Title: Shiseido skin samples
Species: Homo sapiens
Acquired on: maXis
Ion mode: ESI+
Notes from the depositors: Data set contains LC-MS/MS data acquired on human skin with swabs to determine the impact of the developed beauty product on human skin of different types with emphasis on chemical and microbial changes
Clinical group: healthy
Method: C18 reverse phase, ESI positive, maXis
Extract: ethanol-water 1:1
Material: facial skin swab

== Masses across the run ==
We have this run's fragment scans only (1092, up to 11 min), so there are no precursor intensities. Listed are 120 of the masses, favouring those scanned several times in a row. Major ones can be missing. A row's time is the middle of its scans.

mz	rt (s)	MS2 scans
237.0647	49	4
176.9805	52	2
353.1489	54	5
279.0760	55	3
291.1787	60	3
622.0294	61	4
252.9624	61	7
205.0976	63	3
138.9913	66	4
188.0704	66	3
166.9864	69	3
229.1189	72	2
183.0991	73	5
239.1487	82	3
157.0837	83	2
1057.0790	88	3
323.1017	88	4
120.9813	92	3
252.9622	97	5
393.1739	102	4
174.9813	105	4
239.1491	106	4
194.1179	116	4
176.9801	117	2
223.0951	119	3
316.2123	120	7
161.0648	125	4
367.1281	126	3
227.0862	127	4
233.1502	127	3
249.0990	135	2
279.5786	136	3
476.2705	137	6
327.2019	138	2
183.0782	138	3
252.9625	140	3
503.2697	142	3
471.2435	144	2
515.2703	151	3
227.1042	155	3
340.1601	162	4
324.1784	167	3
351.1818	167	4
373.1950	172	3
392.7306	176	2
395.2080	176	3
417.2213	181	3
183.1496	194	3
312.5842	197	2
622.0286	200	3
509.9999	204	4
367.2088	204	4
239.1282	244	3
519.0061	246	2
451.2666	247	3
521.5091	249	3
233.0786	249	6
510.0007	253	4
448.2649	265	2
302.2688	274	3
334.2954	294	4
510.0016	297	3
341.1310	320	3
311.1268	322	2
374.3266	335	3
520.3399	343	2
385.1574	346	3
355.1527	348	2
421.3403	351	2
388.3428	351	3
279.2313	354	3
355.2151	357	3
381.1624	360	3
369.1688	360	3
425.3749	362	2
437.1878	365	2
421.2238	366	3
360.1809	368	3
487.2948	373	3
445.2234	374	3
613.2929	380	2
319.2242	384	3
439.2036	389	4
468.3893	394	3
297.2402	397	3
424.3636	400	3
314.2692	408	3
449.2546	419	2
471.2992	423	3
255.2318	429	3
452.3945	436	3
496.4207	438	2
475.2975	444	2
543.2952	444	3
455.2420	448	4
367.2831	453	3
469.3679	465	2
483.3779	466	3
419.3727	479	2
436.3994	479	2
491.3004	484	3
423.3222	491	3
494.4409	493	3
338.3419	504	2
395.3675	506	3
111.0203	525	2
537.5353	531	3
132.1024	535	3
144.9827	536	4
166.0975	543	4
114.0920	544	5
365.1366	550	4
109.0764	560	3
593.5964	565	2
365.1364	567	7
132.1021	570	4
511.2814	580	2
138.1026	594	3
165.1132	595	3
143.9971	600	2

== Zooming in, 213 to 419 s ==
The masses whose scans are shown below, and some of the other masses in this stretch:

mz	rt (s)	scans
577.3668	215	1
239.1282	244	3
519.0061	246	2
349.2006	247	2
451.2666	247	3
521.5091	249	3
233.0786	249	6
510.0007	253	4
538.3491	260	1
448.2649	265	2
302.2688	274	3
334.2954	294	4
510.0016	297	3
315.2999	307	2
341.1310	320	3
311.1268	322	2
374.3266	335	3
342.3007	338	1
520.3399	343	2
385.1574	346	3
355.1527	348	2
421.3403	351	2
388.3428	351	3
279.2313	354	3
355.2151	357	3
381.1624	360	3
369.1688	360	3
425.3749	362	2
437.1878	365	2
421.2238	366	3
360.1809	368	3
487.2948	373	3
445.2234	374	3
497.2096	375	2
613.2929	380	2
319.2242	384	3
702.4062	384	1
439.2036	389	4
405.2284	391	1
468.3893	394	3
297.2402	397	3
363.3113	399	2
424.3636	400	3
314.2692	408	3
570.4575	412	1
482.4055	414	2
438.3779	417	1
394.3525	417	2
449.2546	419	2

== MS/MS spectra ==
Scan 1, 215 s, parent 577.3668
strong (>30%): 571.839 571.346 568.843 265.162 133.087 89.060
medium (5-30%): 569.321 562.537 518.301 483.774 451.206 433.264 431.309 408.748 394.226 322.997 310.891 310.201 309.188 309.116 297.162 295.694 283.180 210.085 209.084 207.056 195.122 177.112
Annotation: Neutral losses: C6H10O4 to 431.309. Low-mass fragments fit 89.060 C4H9O2+.

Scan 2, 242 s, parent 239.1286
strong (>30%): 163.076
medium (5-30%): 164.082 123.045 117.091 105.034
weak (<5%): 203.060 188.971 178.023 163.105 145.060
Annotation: C13H19O4+; most likely C13H18O4 as [M+H]+. No structure assigned.
Peaks: 105.034 = C7H5O+ (C6H14O3 lost); 117.091 = C6H13O2+ (C7H6O2 lost); 123.045 = C7H7O2+ (C6H12O2 lost); 163.076 = C10H11O2+ (C3H8O2 lost)

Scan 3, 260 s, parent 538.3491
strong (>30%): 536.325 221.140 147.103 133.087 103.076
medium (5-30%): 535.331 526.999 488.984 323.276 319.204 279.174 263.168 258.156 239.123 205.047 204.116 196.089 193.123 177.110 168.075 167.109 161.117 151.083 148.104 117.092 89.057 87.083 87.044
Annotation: The ion is best explained as C24H44N9O5+.
Peaks: 87.044 = C4H7O2+; 103.076 = C5H11O2+; 117.092 = C6H13O2+; 147.103 = C7H15O3+; 167.109 = C10H15O2+; 193.123 = C12H17O2+; 205.047 = C7H5N6O2+; 258.156 = C10H20N5O3+; 323.276 = C13H35N6O3+

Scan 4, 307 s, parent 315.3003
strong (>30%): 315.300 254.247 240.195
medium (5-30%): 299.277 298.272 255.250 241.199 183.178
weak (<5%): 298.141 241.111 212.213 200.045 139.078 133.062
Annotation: C18H39N2O2+; most likely C18H38N2O2 as [M+H]+. No structure assigned.
Peaks: 254.247 = C16H32NO+ (C2H7NO lost); 298.272 = C18H36NO2+ (NH3 lost); 315.300 = C18H39N2O2+ (precursor)

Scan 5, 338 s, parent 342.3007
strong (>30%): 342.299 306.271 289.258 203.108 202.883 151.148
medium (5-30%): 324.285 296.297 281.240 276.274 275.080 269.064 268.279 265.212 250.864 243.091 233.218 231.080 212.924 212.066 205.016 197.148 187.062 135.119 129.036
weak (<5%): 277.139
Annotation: Ion formula probably C20H40NO3+. Some main peaks are unassigned, so the spectrum may be mixed.

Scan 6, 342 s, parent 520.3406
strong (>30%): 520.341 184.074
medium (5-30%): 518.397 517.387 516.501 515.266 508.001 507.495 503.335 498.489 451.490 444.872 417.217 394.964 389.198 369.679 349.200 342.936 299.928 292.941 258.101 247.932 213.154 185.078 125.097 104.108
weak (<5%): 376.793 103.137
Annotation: lysophosphatidylcholine; LPC 18:2; C26H50NO7P; [M+H]+. The chain is known only by its carbons and double bonds.
Peaks: 104.108 = C5H14NO+; 125.097 = C8H13O+; 184.074 = C5H15NO4P+; 520.341 = C26H51NO7P+ (precursor)

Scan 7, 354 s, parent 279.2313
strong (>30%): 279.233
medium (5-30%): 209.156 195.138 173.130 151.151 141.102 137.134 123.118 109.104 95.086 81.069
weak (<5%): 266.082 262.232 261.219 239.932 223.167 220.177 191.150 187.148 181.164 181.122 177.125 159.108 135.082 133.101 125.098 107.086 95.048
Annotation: Ion formula C18H31O2+; adduct and structure open.
Peaks: 81.069 = C6H9+ (C12H22O2 lost); 95.048 = C6H7O+ (C12H24O lost); 95.086 = C7H11+ (C11H20O2 lost); 107.086 = C8H11+ (C10H20O2 lost); 123.118 = C9H15+ (C9H16O2 lost); 125.098 = C8H13O+ (C10H18O lost); 133.101 = C10H13+ (C8H18O2 lost); 135.082 = C9H11O+ (C9H20O lost); 137.134 = C10H17+ (C8H14O2 lost); 181.122 = C11H17O2+ (C7H14 lost); 195.138 = C12H19O2+ (C6H12 lost); 209.156 = C13H21O2+ (C5H10 lost); 261.219 = C18H29O+ (H2O lost); 279.233 = C18H31O2+ (precursor)

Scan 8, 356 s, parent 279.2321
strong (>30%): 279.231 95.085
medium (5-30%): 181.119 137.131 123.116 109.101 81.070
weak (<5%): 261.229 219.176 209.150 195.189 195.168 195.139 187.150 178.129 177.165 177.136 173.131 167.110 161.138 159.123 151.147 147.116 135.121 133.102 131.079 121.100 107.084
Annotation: Ion formula C18H31O2+; adduct and structure open.
Peaks: 81.070 = C6H9+ (C12H22O2 lost); 95.085 = C7H11+ (C11H20O2 lost); 107.084 = C8H11+ (C10H20O2 lost); 109.101 = C8H13+ (C10H18O2 lost); 121.100 = C9H13+ (C9H18O2 lost); 123.116 = C9H15+ (C9H16O2 lost); 133.102 = C10H13+ (C8H18O2 lost); 137.131 = C10H17+ (C8H14O2 lost); 147.116 = C11H15+ (C7H16O2 lost); 151.147 = C11H19+ (C7H12O2 lost); 177.165 = C13H21+ (C5H10O2 lost); 195.139 = C12H19O2+ (C6H12 lost); 219.176 = C15H23O+ (C3H8O lost); 279.231 = C18H31O2+ (precursor)

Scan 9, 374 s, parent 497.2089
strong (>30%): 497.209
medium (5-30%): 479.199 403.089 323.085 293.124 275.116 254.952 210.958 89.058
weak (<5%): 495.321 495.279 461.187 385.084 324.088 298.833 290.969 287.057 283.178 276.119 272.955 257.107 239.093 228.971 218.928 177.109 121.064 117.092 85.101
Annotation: Neutral losses: H2O to 479.199, 2 H2O to 461.187. Low-mass fragments fit 89.058 C4H9O2+, 85.101 C6H13+.

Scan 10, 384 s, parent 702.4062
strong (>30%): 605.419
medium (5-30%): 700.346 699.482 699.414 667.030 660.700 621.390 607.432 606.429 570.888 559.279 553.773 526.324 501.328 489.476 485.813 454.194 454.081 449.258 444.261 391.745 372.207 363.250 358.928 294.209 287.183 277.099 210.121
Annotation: Formula candidates: C35H60NO13+ 0.10.

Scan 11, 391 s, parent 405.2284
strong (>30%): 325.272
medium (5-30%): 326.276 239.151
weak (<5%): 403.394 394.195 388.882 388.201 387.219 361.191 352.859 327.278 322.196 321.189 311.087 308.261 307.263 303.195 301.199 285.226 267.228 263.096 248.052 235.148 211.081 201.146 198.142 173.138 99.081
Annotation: Neutral losses: SO3 to 325.272.

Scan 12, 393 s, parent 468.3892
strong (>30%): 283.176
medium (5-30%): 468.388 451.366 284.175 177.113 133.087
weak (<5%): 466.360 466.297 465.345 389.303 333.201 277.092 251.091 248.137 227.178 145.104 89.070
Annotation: C24H54NO7+; most likely C24H50O7 as [M+NH4]+. No structure assigned.
Peaks: 283.176 = C12H27O7+ (C12H27N lost); 451.366 = C24H51O7+ (NH3 lost); 468.388 = C24H54NO7+ (precursor)
Ranked candidates for C24H50O7 [M+NH4]+: Hexaethylene glycol monododecyl ether, CCCCCCCCCCCCOCCOCCOCCOCCOCCOCCO: 45%; CCCCCCCCCCC(C)OCCOCCOCCOCCOCCOCCO (in silico): 4%; CCCCCCCC(CCCC)OCCOCCOCCOCCOCCOCCO: 3%; none of these: 48%

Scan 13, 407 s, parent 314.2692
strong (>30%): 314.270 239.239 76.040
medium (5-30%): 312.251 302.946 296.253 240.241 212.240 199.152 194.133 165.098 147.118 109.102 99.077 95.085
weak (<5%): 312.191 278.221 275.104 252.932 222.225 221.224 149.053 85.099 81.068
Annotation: [M+H]+ of C18H35NO3: N-palmitoylglycine, CCCCCCCCCCCCCCCC(=O)NCC(=O)O, or an isomer much like it. Class: Carboxylic acids and derivatives.
Peaks: 76.040 = C2H6NO2+; 95.085 = C7H11+; 109.102 = C8H13+; 147.118 = C11H15+; 212.240 = C14H30N+ (C4H6O3 lost); 239.239 = C16H31O+ (C2H5NO2 lost); 314.270 = C18H36NO3+ (precursor)

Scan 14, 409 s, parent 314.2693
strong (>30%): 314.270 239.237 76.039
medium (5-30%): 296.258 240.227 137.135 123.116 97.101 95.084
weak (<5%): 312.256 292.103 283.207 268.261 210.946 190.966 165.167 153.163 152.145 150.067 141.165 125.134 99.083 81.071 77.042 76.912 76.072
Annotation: Tentative: N-palmitoylglycine (C18H35NO3, [M+H]+), CCCCCCCCCCCCCCCC(=O)NCC(=O)O, or a close isomer. Chain, branch and double-bond positions are not determined.
Peaks: 76.039 = C2H6NO2+; 81.071 = C6H9+; 95.084 = C7H11+; 97.101 = C7H13+; 123.116 = C9H15+ (C9H21NO3 lost); 125.134 = C9H17+ (C9H19NO3 lost); 239.237 = C16H31O+ (C2H5NO2 lost); 268.261 = C17H34NO+ (CH2O2 lost); 296.258 = C18H34NO2+ (H2O lost); 314.270 = C18H36NO3+ (precursor)

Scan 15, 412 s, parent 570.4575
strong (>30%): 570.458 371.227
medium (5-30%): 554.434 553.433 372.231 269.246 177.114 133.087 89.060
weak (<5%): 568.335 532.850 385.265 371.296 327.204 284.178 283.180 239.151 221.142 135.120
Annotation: C29H64NO9+; most likely C29H60O9 as [M+NH4]+. No structure assigned.
Peaks: 89.060 = C4H9O2+; 133.087 = C6H13O3+; 177.114 = C8H17O4+; 269.246 = C17H33O2+; 371.227 = C16H35O9+ (C13H29N lost); 553.433 = C29H61O9+ (NH3 lost); 570.458 = C29H64NO9+ (precursor)
Ranked candidates for C29H60O9 [M+NH4]+: CCCCCCCCCCCC(C)OCCOCCOCCOCCOCCOCCOCCOCCO: 23%; CCCCCCCCCCCCCOCCOCCOCCOCCOCCOCCOCCOCCO: 6%; CCCCCCC(CCCCCC)OCCOCCOCCOCCOCCOCCOCCOCCO (in silico): 3%; none of these: 68%

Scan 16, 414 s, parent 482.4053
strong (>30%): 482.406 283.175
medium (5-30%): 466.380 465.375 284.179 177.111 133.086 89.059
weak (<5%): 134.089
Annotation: C25H56NO7+; most likely C25H52O7 as [M+NH4]+. No structure assigned.
Peaks: 283.175 = C12H27O7+ (C13H29N lost); 465.375 = C25H53O7+ (NH3 lost); 482.406 = C25H56NO7+ (precursor)

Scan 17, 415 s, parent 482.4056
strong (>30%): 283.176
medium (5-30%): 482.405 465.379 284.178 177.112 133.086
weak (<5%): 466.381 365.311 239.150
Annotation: C25H56NO7+; most likely C25H52O7 as [M+NH4]+. No structure assigned.
Peaks: 283.176 = C12H27O7+ (C13H29N lost); 465.379 = C25H53O7+ (NH3 lost); 482.405 = C25H56NO7+ (precursor)

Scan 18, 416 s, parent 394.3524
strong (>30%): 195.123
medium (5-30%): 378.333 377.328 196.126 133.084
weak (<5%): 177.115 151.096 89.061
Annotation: C21H48NO5+; most likely C21H44O5 as [M+NH4]+. No structure assigned.
Peaks: 195.123 = C8H19O5+ (C13H29N lost); 377.328 = C21H45O5+ (NH3 lost)
Ranked candidates for C21H44O5 [M+NH4]+: 2-[2-[2-(2-tridecoxyethoxy)ethoxy]ethoxy]ethanol, CCCCCCCCCCCCCOCCOCCOCCOCCO: 43%; 2-[2-[2-(2-tridecan-7-yloxyethoxy)ethoxy]ethoxy]ethanol, CCCCCCC(CCCCCC)OCCOCCOCCOCCO: 3%; CCCCCCCCCCCC(C)OCCOCCOCCOCCO (in silico): 3%; none of these: 51%

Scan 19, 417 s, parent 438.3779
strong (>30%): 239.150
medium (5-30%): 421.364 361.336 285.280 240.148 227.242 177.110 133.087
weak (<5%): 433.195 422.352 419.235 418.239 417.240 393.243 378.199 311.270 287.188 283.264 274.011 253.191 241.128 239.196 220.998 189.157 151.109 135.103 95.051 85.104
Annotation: Ion formula C23H52NO6+; adduct and structure open. This ion alone may not settle the call.
Peaks: 239.150 = C10H23O6+ (C13H29N lost)

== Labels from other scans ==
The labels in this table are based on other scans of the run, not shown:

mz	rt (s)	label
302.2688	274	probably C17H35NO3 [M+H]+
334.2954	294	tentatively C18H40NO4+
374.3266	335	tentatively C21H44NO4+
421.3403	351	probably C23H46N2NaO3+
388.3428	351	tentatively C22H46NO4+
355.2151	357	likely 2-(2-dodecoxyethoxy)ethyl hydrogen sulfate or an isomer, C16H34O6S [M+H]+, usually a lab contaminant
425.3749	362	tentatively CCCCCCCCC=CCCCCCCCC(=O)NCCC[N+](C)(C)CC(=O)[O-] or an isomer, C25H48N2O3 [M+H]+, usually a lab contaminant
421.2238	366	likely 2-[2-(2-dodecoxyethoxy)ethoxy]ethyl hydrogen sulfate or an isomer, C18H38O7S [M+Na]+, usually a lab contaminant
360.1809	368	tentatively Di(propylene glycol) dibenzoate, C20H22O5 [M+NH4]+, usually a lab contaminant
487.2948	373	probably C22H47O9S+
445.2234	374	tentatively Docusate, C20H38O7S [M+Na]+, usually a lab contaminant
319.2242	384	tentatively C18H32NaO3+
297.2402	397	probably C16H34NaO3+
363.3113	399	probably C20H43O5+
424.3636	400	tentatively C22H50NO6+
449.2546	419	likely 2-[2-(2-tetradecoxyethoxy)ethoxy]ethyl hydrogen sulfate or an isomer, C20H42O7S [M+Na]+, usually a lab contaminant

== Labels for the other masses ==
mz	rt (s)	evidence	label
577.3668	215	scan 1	unknown
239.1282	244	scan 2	probably C13H18O4 [M+H]+
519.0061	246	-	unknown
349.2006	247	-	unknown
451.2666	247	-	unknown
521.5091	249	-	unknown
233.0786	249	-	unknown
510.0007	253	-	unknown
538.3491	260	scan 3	C24H44N9O5+
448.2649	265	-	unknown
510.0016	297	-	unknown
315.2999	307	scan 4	probably C18H38N2O2 [M+H]+
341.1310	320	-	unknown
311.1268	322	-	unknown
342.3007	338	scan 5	tentatively C20H40NO3+ (the spectrum may be mixed)
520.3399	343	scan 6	LPC 18:2, C26H50NO7P [M+H]+
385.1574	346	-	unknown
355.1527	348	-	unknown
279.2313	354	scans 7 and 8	C18H31O2+
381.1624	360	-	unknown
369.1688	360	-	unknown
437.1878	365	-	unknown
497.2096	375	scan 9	unknown
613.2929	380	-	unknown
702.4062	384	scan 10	unknown
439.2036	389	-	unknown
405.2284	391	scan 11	unknown
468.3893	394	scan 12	probably C24H50O7 [M+NH4]+
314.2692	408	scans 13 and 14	N-palmitoylglycine or an isomer, C18H35NO3 [M+H]+
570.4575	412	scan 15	probably C29H60O9 [M+NH4]+
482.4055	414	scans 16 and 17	probably C25H52O7 [M+NH4]+
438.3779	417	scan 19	probably C23H52NO6+
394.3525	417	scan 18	probably C21H44O5 [M+NH4]+